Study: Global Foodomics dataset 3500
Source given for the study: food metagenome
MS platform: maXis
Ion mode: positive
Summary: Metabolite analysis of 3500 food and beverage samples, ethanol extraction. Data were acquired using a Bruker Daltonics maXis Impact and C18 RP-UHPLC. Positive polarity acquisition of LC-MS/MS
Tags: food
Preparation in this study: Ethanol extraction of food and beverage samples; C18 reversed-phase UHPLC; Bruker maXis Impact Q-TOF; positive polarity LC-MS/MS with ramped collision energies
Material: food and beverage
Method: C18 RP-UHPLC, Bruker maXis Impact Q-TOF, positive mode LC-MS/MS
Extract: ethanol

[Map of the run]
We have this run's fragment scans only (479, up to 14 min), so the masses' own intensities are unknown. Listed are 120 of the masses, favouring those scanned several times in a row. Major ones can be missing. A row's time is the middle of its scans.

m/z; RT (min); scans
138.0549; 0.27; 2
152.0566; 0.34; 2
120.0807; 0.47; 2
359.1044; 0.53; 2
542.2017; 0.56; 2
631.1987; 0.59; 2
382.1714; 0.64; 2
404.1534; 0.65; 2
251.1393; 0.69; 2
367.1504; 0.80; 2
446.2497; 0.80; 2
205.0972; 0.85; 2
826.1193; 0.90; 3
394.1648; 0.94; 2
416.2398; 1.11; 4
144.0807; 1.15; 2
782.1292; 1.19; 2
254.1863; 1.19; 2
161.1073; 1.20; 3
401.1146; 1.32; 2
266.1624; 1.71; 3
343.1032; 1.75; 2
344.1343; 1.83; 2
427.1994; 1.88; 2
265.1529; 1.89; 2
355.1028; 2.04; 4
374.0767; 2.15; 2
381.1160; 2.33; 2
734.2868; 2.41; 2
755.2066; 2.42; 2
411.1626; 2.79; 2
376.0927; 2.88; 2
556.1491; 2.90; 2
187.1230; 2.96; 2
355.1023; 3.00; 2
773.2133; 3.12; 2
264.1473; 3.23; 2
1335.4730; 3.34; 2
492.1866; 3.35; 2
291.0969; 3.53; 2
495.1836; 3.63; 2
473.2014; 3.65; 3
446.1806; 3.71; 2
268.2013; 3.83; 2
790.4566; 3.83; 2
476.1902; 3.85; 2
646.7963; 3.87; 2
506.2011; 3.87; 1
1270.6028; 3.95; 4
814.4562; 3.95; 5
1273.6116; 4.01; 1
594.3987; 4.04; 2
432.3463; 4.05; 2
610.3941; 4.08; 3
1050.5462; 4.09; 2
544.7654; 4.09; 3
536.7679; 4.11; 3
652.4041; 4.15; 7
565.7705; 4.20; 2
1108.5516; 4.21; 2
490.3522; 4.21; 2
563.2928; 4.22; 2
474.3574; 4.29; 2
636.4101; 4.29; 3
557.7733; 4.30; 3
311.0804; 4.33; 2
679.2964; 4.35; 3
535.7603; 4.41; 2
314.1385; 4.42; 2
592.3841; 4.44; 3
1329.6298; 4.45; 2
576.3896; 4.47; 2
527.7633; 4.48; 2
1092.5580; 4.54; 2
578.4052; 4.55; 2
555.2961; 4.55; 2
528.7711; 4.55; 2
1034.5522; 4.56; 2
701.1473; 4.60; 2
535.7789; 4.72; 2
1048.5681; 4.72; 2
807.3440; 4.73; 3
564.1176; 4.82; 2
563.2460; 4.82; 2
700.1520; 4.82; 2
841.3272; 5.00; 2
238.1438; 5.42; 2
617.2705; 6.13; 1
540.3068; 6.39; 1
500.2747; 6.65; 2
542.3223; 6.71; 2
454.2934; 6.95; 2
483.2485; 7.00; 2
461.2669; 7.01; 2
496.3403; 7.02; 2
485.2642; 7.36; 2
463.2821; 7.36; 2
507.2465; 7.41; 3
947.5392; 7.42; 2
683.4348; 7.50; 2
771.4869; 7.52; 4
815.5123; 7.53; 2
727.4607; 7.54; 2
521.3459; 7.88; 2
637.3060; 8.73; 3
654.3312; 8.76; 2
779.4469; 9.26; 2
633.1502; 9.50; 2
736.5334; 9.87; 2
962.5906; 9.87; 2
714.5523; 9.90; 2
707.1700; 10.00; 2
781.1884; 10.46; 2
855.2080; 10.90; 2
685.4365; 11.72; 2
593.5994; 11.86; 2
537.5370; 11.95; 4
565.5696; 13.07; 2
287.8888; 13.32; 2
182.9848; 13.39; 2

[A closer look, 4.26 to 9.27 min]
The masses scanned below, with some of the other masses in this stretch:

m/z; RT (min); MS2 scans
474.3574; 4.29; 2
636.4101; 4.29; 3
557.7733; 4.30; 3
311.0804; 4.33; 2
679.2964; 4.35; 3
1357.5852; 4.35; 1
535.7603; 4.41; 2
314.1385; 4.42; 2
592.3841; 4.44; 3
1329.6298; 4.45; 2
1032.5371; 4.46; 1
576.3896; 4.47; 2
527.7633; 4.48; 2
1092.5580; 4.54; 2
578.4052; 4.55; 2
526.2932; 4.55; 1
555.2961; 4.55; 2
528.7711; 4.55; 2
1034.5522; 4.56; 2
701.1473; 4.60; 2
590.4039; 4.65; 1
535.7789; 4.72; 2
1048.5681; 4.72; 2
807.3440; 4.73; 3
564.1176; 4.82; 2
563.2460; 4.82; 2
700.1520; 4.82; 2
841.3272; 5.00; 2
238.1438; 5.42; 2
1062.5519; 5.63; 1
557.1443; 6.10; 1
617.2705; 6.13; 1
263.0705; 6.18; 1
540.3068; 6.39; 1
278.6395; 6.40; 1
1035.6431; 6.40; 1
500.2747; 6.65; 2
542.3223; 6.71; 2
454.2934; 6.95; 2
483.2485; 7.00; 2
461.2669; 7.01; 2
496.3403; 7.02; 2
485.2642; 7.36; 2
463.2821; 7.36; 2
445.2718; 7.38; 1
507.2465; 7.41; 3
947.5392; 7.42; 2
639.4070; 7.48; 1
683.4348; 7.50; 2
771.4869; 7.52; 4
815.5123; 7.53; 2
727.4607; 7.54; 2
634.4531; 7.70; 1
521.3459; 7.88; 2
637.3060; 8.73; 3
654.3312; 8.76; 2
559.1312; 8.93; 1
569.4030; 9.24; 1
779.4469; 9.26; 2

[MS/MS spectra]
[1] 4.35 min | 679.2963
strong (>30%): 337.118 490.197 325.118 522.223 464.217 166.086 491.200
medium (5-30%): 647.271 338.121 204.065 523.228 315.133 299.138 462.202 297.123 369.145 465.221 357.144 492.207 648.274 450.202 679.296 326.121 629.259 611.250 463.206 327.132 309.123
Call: [M+H]+ of C35H42N4O10; best candidate, uncertain: Hv-NCC-1, COC(=O)C1C(=O)c2c([nH]c(Cc3[nH]c(C=O)c(C)c3CCO)c2C)C1c1[nH]c(CC2NC(=O)C(C(O)CO)=C2C)c(C)c1CCC(=O)O. (p = 0.69). Class: Tetrapyrroles and derivatives.
Candidates for C35H42N4O10 [M+H]+, with the chance of each:
- Hv-NCC-1, COC(=O)C1C(=O)c2c([nH]c(Cc3[nH]c(C=O)c(C)c3CCO)c2C)C1c1[nH]c(CC2NC(=O)C(C(O)CO)=C2C)c(C)c1CCC(=O)O, p=0.69
- something else, p=0.31
Peak formulas, by exact mass:
- 166.086 C9H12NO2+
- 204.065 C11H10NO3+
- 297.123 C17H17N2O3+
- 299.138 C17H19N2O3+
- 309.123 C18H17N2O3+
- 315.133 C17H19N2O4+
- 325.118 C18H17N2O4+
- 327.132 C18H19N2O4+
- 337.118 C19H17N2O4+
- 357.144 C19H21N2O5+
- 369.145 C20H21N2O5+
- 450.202 C25H28N3O5+
- 462.202 C26H28N3O5+
- 464.217 C26H30N3O5+
- 490.197 C27H28N3O6+
- 492.207 C24H32N2O9+•
- 522.223 C28H32N3O7+
- 611.250 C34H35N4O7+
- 629.259 C34H37N4O8+
- 647.271 C34H39N4O9+ (CH4O lost)
- 679.296 precursor

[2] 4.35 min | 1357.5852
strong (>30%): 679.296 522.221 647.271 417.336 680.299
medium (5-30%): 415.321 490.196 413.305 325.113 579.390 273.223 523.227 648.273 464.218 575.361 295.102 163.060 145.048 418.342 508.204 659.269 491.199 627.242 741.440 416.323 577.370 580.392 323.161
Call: Appears at about the same time as scan 1, and together they fit one molecule, C35H42N4O10, as [M+H]+ there and [2M+H]+ here. So this ion is probably C70H85N8O20+.

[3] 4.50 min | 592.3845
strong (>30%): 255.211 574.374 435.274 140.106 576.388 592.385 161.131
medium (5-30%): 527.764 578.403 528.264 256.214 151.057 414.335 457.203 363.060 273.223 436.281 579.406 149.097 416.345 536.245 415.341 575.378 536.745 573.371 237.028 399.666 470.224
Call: Tentative composition C33H54NO8+.

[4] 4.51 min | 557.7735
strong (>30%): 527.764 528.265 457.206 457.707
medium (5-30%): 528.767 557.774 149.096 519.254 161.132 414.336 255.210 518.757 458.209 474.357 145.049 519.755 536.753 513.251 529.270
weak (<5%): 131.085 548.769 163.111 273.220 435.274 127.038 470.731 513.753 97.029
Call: Precursor loses CH2O to 527.764. By mass alone: 161.132 C12H17+.

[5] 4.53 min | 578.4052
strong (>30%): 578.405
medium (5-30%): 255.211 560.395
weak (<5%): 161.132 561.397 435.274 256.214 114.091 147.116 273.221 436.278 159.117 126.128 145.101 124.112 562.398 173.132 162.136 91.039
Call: Likely CC1CCC2(NC1)OC1CC3C4CCC5CC(OC6OC(CO)C(O)C(O)C6O)CCC5(C)C4CCC3(C)C1C2C or a close isomer (C33H55NO7, [M+H]+). (p = 0.71). Class: Steroids and steroid derivatives.
Peak formulas, by exact mass:
- 114.091 C6H12NO+
- 124.112 C8H14N+
- 126.128 C8H16N+
- 145.101 C11H13+
- 147.116 C11H15+
- 159.117 C12H15+
- 161.132 C12H17+
- 173.132 C13H17+
- 255.211 C19H27+
- 273.221 C19H29O+
- 435.274 C25H39O6+
- 560.395 C33H54NO6+ (H2O lost)
- 578.405 precursor

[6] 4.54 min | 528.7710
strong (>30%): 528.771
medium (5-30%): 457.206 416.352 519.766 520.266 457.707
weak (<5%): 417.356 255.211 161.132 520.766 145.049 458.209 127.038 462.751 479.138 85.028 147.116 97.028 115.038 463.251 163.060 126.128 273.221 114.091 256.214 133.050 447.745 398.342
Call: By mass alone: 161.132 C12H17+, 147.116 C11H15+, 126.128 C8H16N+, 115.038 C5H7O3+, 114.091 C6H12NO+, 85.028 C4H5O2+.

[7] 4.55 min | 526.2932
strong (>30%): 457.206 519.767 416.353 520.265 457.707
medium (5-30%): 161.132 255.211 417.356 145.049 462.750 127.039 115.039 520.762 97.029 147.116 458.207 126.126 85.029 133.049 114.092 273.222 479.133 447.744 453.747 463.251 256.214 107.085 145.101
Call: By mass alone: 161.132 C12H17+, 145.101 C11H13+, 127.039 C6H7O3+, 115.039 C5H7O3+, 114.092 C6H12NO+, 107.085 C8H11+, 85.029 C4H5O2+.

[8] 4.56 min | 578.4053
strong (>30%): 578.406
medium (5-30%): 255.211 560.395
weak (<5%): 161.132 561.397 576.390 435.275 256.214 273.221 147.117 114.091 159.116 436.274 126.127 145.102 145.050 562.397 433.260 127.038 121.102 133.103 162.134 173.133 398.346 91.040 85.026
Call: Likely CC1CCC2(NC1)OC1CC3C4CCC5CC(OC6OC(CO)C(O)C(O)C6O)CCC5(C)C4CCC3(C)C1C2C or a close isomer (C33H55NO7, [M+H]+). (p = 0.71). Class: Steroids and steroid derivatives.
Peak formulas, by exact mass:
- 114.091 C6H12NO+
- 126.127 C8H16N+
- 127.038 C6H7O3+
- 145.050 C6H9O4+
- 145.102 C11H13+
- 147.117 C11H15+
- 159.116 C12H15+
- 161.132 C12H17+
- 255.211 C19H27+
- 273.221 C19H29O+
- 433.260 C25H37O6+
- 435.275 C25H39O6+
- 560.395 C33H54NO6+ (H2O lost)
- 578.406 precursor

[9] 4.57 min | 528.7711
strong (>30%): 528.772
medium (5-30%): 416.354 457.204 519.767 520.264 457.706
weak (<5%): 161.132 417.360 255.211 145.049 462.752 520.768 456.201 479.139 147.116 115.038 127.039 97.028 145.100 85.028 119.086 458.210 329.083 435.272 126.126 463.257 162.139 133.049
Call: By mass alone: 161.132 C12H17+, 147.116 C11H15+, 145.100 C11H13+, 127.039 C6H7O3+, 119.086 C9H11+, 115.038 C5H7O3+, 85.028 C4H5O2+.

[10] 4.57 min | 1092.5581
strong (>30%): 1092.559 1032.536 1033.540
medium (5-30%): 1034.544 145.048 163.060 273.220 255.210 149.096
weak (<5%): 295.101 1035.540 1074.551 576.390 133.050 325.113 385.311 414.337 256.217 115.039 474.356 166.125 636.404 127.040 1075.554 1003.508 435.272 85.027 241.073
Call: Tentative composition C52H86NO23+. (p = 0.53).
Candidates for C52H85NO23 [M+H]+, with the chance of each:
- CC(=O)OC1CC(C)CNC12OC1CC3C4CCC5CC(OC6OC(CO)C(OC7OC(CO)C(O)C(OC8OCC(O)C(O)C8O)C7OC7OC(CO)C(O)C(O)C7O)C(O)C6O)CCC5(C)C4CCC3(C)C1C2C, p=0.40
- something else, p=0.60
Peak formulas, by exact mass:
- 149.096 C10H13O+
- 163.060 C6H11O5+
- 255.210 C19H27+
- 273.220 C19H29O+
- 295.101 C11H19O9+
- 1032.536 C50H82NO21+ (C2H4O2 lost)
- 1033.540 C50H83NO21+•
- 1035.540 C50H83O22+ (C2H3NO lost)
- 1092.559 precursor

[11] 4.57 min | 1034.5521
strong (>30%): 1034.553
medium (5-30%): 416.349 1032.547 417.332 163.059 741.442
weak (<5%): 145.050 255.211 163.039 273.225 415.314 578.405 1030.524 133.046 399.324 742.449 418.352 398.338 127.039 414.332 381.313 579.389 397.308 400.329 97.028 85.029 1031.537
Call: [M+H]+ of C50H83NO21; a weak lead is Tomatine, CC1CCC2(NC1)OC1CC3C4CCC5CC(OC6OC(CO)C(OC7OC(CO)C(O)C(OC8OCC(O)C(O)C8O)C7OC7OC(CO)C(O)C(O)C7O)C(O)C6O)CCC5(C)C4CCC3(C)C1C2C or something close to it. (p = 0.53). Class: Steroids and steroid derivatives. A better scan would help confirm this.
Peak formulas, by exact mass:
- 85.029 C4H5O2+
- 97.028 C5H5O2+
- 127.039 C6H7O3+
- 145.050 C6H9O4+
- 163.039 C9H7O3+
- 163.059 C6H11O5+
- 255.211 C19H27+
- 381.313 C27H41O+
- 397.308 C27H41O2+
- 399.324 C27H43O2+
- 578.405 C33H56NO7+
- 579.389 C33H55O8+
- 741.442 C39H65O13+
- 742.449 C39H66O13+•

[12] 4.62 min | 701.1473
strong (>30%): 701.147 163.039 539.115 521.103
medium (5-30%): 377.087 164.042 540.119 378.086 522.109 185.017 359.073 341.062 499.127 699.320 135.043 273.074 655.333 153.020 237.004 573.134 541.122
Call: [M+Na]+ of C34H30O15; best candidate, uncertain: 3,4,5-tricaffeoylquinic acid, O=C(C=Cc1ccc(O)c(O)c1)OC1CC(O)(C(=O)O)CC(OC(=O)C=Cc2ccc(O)c(O)c2)C1OC(=O)C=Cc1ccc(O)c(O)c1. (p = 0.52). Class: Organooxygen compounds.
Candidates for C34H30O15 [M+Na]+, with the chance of each:
- 3,4,5-tricaffeoylquinic acid, O=C(C=Cc1ccc(O)c(O)c1)OC1CC(O)(C(=O)O)CC(OC(=O)C=Cc2ccc(O)c(O)c2)C1OC(=O)C=Cc1ccc(O)c(O)c1, p=0.52
- 1,3,5-Tricaffeoylquinic acid, O=C(C=Cc1ccc(O)c(O)c1)OC1CC(OC(=O)C=Cc2ccc(O)c(O)c2)(C(=O)O)CC(OC(=O)C=Cc2ccc(O)c(O)c2)C1O, p=0.11
- O=C(C=Cc1ccc(O)c(O)c1)OC1CC(OC(=O)C=Cc2ccc(O)c(O)c2)(C(=O)O)CC(O)C1OC(=O)C=Cc1ccc(O)c(O)c1, p=0.05
- O=C(C=Cc1ccc(O)c(O)c1)OC1CCC(O)(C(=O)O)C(OC(=O)C=Cc2ccc(O)c(O)c2)C1OC(=O)C=Cc1ccc(O)c(O)c1, p=0.05
- something else, p=0.27
Peak formulas, by exact mass:
- 135.043 C8H7O2+
- 163.039 C9H7O3+
- 341.062 C16H14NaO7+
- 359.073 C16H16NaO8+
- 377.087 C18H17O9+
- 378.086 C23H15NaO4+•
- 521.103 C25H22NaO11+
- 573.134 C29H26NaO11+
- 701.147 precursor

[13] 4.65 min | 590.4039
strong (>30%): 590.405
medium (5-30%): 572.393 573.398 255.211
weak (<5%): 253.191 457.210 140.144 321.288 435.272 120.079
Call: Tentative composition C34H56NO7+. A better scan would help confirm this. (p = 0.69).
Candidates for C34H55NO7 [M+H]+, with the chance of each:
- CCC=C(C)C(O)CCC(C)C=CC1CCC(C)C(=O)CC(=O)NC(C)CCC(=O)C(C)C(O)C(C)C=C(C)C(=O)O1, p=0.14
- something else, p=0.86
Peak formulas, by exact mass:
- 140.144 C9H18N+
- 255.211 C19H27+
- 435.272 C25H39O6+
- 572.393 C34H54NO6+ (H2O lost)
- 590.405 precursor

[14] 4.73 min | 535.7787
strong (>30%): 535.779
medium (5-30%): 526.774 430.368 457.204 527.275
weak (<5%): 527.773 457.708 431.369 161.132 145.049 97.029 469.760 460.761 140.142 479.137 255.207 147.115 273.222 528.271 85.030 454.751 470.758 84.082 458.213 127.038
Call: By mass alone: 161.132 C12H17+, 97.029 C5H5O2+.

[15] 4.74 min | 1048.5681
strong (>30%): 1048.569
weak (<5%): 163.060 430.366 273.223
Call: Tentative composition C51H86NO21+. (p = 0.79). Class: Steroids and steroid derivatives.
Peak formulas, by exact mass:
- 163.060 C6H11O5+
- 430.366 C28H48NO2+
- 1048.569 precursor

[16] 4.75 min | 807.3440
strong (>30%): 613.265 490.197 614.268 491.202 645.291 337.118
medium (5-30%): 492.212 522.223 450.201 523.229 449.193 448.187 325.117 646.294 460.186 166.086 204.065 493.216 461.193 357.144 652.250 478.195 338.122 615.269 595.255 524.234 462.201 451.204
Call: [M+H]+ of C41H50N4O13; a weak lead is C=CC1=C(C)C(Cc2[nH]c(C3c4[nH]c(Cc5[nH]c(C=O)c(C)c5CCOC5OC(CO)C(O)C(O)C5O)c(C)c4C(=O)C3C(=O)OC)c(CCC(=O)O)c2C)NC1=O or something close to it. (p = 0.50). Class: Tetrapyrroles and derivatives.
Peak formulas, by exact mass:
- 166.086 C9H12NO2+
- 204.065 C11H10NO3+
- 325.117 C18H17N2O4+
- 357.144 C19H21N2O5+
- 448.187 C25H26N3O5+
- 449.193 C22H29N2O8+
- 450.201 C25H28N3O5+
- 460.186 C26H26N3O5+
- 462.201 C26H28N3O5+
- 478.195 C26H28N3O6+
- 490.197 C27H28N3O6+
- 491.202 C24H31N2O9+
- 492.212 C27H30N3O6+
- 522.223 C28H32N3O7+
- 523.229 C25H35N2O10+
- 645.291 C35H41N4O8+

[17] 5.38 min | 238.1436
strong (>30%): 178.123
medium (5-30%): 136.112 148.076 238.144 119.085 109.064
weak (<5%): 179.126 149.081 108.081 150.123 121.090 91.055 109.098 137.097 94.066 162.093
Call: Ion C13H20NO3+, likely [M+H]+ of C13H19NO3; structure open. (p = 0.86).
Peak formulas, by exact mass:
- 109.064 C7H9O+
- 119.085 C9H11+
- 136.112 C9H14N+
- 148.076 C9H10NO+ (C4H10O2 lost)
- 178.123 C11H16NO+ (C2H4O2 lost)
- 238.144 precursor

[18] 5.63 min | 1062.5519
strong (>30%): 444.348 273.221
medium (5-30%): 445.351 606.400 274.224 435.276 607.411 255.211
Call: Tentative composition C52H85O22+. The selected precursor is its M+1 isotope peak.

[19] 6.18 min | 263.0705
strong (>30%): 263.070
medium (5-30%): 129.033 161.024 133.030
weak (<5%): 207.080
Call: [M+H]+ of C17H10O3; best candidate, uncertain: 2-phenylfuro[2,3-h]chromen-4-one, O=c1cc(-c2ccccc2)oc2c1ccc1occc12. (p = 0.58). Class: Flavonoids.
Candidates for C17H10O3 [M+H]+, with the chance of each:
- 2-phenylfuro[2,3-h]chromen-4-one, O=c1cc(-c2ccccc2)oc2c1ccc1occc12, p=0.58
- 7-phenylfuro[3,2-g]chromen-5-one, O=c1cc(-c2ccccc2)oc2cc3occc3cc12, p=0.11
- 8-phenylfuro[3,2-h]chromen-6-one, O=c1cc(-c2ccccc2)oc2c1ccc1ccoc12, p=0.07
- something else, p=0.24
Peak formulas, by exact mass:
- 129.033 C9H5O+
- 161.024 C9H5O3+
- 207.080 C15H11O+ (C2O2 lost)
- 263.070 precursor

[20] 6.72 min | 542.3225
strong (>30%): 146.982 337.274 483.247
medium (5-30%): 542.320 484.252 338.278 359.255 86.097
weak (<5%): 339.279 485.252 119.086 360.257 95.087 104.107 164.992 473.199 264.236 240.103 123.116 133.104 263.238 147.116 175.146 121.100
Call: Ion C26H50NNaO7P+, likely [M+Na]+ of C26H50NO7P; structure open. (p = 1.00). Class: Glycerophospholipids.
Peak formulas, by exact mass:
- 86.097 C5H12N+
- 146.982 C2H5NaO4P+
- 337.274 C21H37O3+
- 359.255 C21H36NaO3+
- 483.247 C23H41NaO7P+ (C3H9N lost)
- 542.320 precursor

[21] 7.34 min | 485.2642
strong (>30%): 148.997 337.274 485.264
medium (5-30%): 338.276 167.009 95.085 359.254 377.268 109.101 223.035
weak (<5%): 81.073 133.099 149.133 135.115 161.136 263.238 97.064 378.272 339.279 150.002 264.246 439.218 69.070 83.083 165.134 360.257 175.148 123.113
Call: [M+Na]+ of C23H43O7P; a weak lead is CCCCCC=CCC=CCCCCCCCC(=O)OCC(O)COP(=O)(O)OCC or something close to it. (p = 0.52). Class: Glycerophospholipids.
Candidates for C23H43O7P [M+Na]+, with the chance of each:
- CCCCCC=CCC=CCCCCCCCC(=O)OCC(O)COP(=O)(O)OCC, p=0.35
- CCCCCC=CCC=CCCCCCCCC(=O)OCC(O)COP(=O)(OC)OC (in silico), p=0.07
- something else, p=0.58
Peak formulas, by exact mass:
- 95.085 C7H11+
- 109.101 C8H13+
- 148.997 C2H7NaO4P+
- 337.274 C21H37O3+
- 359.254 C21H36NaO3+
- 377.268 C23H37O4+
- 485.264 precursor

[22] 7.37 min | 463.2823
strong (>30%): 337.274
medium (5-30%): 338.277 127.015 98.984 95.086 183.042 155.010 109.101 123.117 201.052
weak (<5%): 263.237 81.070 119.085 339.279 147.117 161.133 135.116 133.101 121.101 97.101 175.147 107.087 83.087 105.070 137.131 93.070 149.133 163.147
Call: Elutes with scan 21, and together they fit one molecule, C23H43O7P, as [M+Na]+ there and [M+H]+ here. [M+H]+ of C23H43O7P; a weak lead is CCCCCC=CCC=CCCCCCCCC(=O)OCC(O)COP(=O)(O)OCC or something close to it. (p = 0.53). Class: Glycerophospholipids.
Candidates for C23H43O7P [M+H]+, with the chance of each:
- CCCCCC=CCC=CCCCCCCCC(=O)OCC(O)COP(=O)(O)OCC, p=0.41
- CCCCCC=CCC=CCCCCCCCC(=O)OC(CO)COP(=O)(O)OCC (in silico), p=0.05
- something else, p=0.54
Peak formulas, by exact mass:
- 81.070 C6H9+
- 95.086 C7H11+
- 98.984 H4O4P+
- 109.101 C8H13+
- 123.117 C9H15+
- 127.015 C2H8O4P+
- 155.010 C3H8O5P+
- 183.042 C5H12O5P+
- 201.052 C5H14O6P+
- 263.237 C18H31O+
- 337.274 C21H37O3+

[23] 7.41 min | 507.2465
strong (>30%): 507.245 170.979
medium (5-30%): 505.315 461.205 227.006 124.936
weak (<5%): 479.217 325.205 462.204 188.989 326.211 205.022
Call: Comes out with scan 21, and together they fit one molecule, C23H43O7P, as [M+Na]+ there and [M+2Na-H]+ here. Without that clue: Precursor loses C2H4 to 479.217, C2H6O to 461.205.

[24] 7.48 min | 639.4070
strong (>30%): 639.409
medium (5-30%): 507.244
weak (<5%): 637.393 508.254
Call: Tentative composition C33H60NaO10+. A better scan would help confirm this.

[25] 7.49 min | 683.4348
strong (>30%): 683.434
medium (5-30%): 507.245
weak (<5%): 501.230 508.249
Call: Tentative composition C35H64NaO11+. This ion alone may not settle the call.

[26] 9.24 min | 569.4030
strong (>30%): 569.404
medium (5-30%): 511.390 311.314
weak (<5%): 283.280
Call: Tentative composition C30H58NaO8+. This ion alone may not settle the call.

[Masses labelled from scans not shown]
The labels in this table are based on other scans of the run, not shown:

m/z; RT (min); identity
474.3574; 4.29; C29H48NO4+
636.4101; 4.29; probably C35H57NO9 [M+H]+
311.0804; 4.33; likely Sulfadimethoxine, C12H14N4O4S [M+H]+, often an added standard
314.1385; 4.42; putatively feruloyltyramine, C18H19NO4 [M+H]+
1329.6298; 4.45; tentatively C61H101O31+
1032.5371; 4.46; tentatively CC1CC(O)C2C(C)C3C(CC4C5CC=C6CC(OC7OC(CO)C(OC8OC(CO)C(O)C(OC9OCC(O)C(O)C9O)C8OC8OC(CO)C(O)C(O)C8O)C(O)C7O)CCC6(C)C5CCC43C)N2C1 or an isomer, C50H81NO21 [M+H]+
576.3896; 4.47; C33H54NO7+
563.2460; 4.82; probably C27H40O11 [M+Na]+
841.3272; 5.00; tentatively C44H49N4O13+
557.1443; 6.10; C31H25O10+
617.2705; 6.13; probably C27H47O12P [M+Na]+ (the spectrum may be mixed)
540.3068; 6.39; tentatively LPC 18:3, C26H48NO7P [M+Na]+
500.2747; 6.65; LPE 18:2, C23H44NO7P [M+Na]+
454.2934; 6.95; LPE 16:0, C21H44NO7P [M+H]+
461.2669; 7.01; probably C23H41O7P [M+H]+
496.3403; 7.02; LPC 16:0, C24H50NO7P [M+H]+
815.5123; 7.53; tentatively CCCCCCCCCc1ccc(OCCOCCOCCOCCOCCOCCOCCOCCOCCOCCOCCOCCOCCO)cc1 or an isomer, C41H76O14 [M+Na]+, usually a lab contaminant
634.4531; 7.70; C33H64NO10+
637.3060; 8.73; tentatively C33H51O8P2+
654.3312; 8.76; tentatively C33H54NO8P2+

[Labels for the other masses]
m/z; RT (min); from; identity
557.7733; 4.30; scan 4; unlabelled
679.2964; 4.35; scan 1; tentatively Hv-NCC-1, C35H42N4O10 [M+H]+
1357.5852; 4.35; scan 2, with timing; probably [2M+H]+ of the molecule that gives 679.2964 (tentatively Hv-NCC-1)
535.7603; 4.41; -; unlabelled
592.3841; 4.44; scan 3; tentatively C33H54NO8+
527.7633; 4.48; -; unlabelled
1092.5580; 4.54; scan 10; tentatively C52H86NO23+
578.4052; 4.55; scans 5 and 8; likely CC1CCC2(NC1)OC1CC3C4CCC5CC(OC6OC(CO)C(O)C(O)C6O)CCC5(C)C4CCC3(C)C1C2C or an isomer, C33H55NO7 [M+H]+
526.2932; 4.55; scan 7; unlabelled
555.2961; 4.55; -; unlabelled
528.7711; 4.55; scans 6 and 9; unlabelled
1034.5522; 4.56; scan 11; tentatively Tomatine or an isomer, C50H83NO21 [M+H]+
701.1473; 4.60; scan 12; tentatively 3,4,5-tricaffeoylquinic acid, C34H30O15 [M+Na]+
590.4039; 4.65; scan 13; tentatively C34H56NO7+
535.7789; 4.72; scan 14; unlabelled
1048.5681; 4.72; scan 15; tentatively C51H86NO21+
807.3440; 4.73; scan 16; tentatively C=CC1=C(C)C(Cc2[nH]c(C3c4[nH]c(Cc5[nH]c(C=O)c(C)c5CCOC5OC(CO)C(O)C(O)C5O)c(C)c4C(=O)C3C(=O)OC)c(CCC(=O)O)c2C)NC1=O or an isomer, C41H50N4O13 [M+H]+
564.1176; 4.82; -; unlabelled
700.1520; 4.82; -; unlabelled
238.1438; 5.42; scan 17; probably C13H19NO3 [M+H]+
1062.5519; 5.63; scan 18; perhaps an isotope peak of C52H85O22+
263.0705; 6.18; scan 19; tentatively 2-phenylfuro[2,3-h]chromen-4-one, C17H10O3 [M+H]+
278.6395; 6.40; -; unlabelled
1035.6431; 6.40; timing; probably [2M+H]+ of the molecule that gives 540.3068 (tentatively LPC 18:3)
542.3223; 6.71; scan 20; probably C26H50NO7P [M+Na]+
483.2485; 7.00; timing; probably [M+Na]+ of the molecule that gives 461.2669 (C23H41O7P)
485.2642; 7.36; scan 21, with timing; probably [M+Na]+ of the molecule that gives 463.2821 (tentatively CCCCCC=CCC=CCCCCCCCC(=O)OCC(O)COP(=O)(O)OCC or an isomer)
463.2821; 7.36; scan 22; tentatively CCCCCC=CCC=CCCCCCCCC(=O)OCC(O)COP(=O)(O)OCC or an isomer, C23H43O7P [M+H]+
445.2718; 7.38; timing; probably [M+H-H2O]+ of the molecule that gives 463.2821 (tentatively CCCCCC=CCC=CCCCCCCCC(=O)OCC(O)COP(=O)(O)OCC or an isomer)
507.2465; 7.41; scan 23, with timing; probably [M+2Na-H]+ of the molecule that gives 463.2821 (tentatively CCCCCC=CCC=CCCCCCCCC(=O)OCC(O)COP(=O)(O)OCC or an isomer)
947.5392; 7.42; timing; probably [2M+Na]+ of the molecule that gives 463.2821 (tentatively CCCCCC=CCC=CCCCCCCCC(=O)OCC(O)COP(=O)(O)OCC or an isomer)
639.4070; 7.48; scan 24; tentatively C33H60NaO10+, in a PEG-type series, so probably a contaminant
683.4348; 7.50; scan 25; tentatively C35H64NaO11+, in a PEG-type series, so probably a contaminant
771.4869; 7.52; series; likely an ethoxylated polymer, in a series 44.026 Da apart in neutral mass
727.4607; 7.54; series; likely an ethoxylated polymer, in a series 44.026 Da apart in neutral mass
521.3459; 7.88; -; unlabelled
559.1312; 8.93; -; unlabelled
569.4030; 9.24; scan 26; tentatively C30H58NaO8+
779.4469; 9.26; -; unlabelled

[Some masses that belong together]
- At 4.35 min, 2 masses probably come from one molecule, tentatively Hv-NCC-1 (C35H42N4O10): 679.2964 [M+H]+ and 1357.5852 [2M+H]+.
- At 6.39 min, 2 masses probably come from one molecule, tentatively LPC 18:3 (C26H48NO7P): 540.3068 [M+Na]+ and 1035.6431 [2M+H]+.
- At 7.01 min, 2 masses probably come from one molecule, C23H41O7P: 461.2669 [M+H]+ and 483.2485 [M+Na]+.
- At 7.36 min, 5 masses probably come from one molecule, tentatively CCCCCC=CCC=CCCCCCCCC(=O)OCC(O)COP(=O)(O)OCC or an isomer (C23H43O7P): 463.2821 [M+H]+, 485.2642 [M+Na]+, 445.2718 [M+H-H2O]+, 507.2465 [M+2Na-H]+ and 947.5392 [2M+Na]+.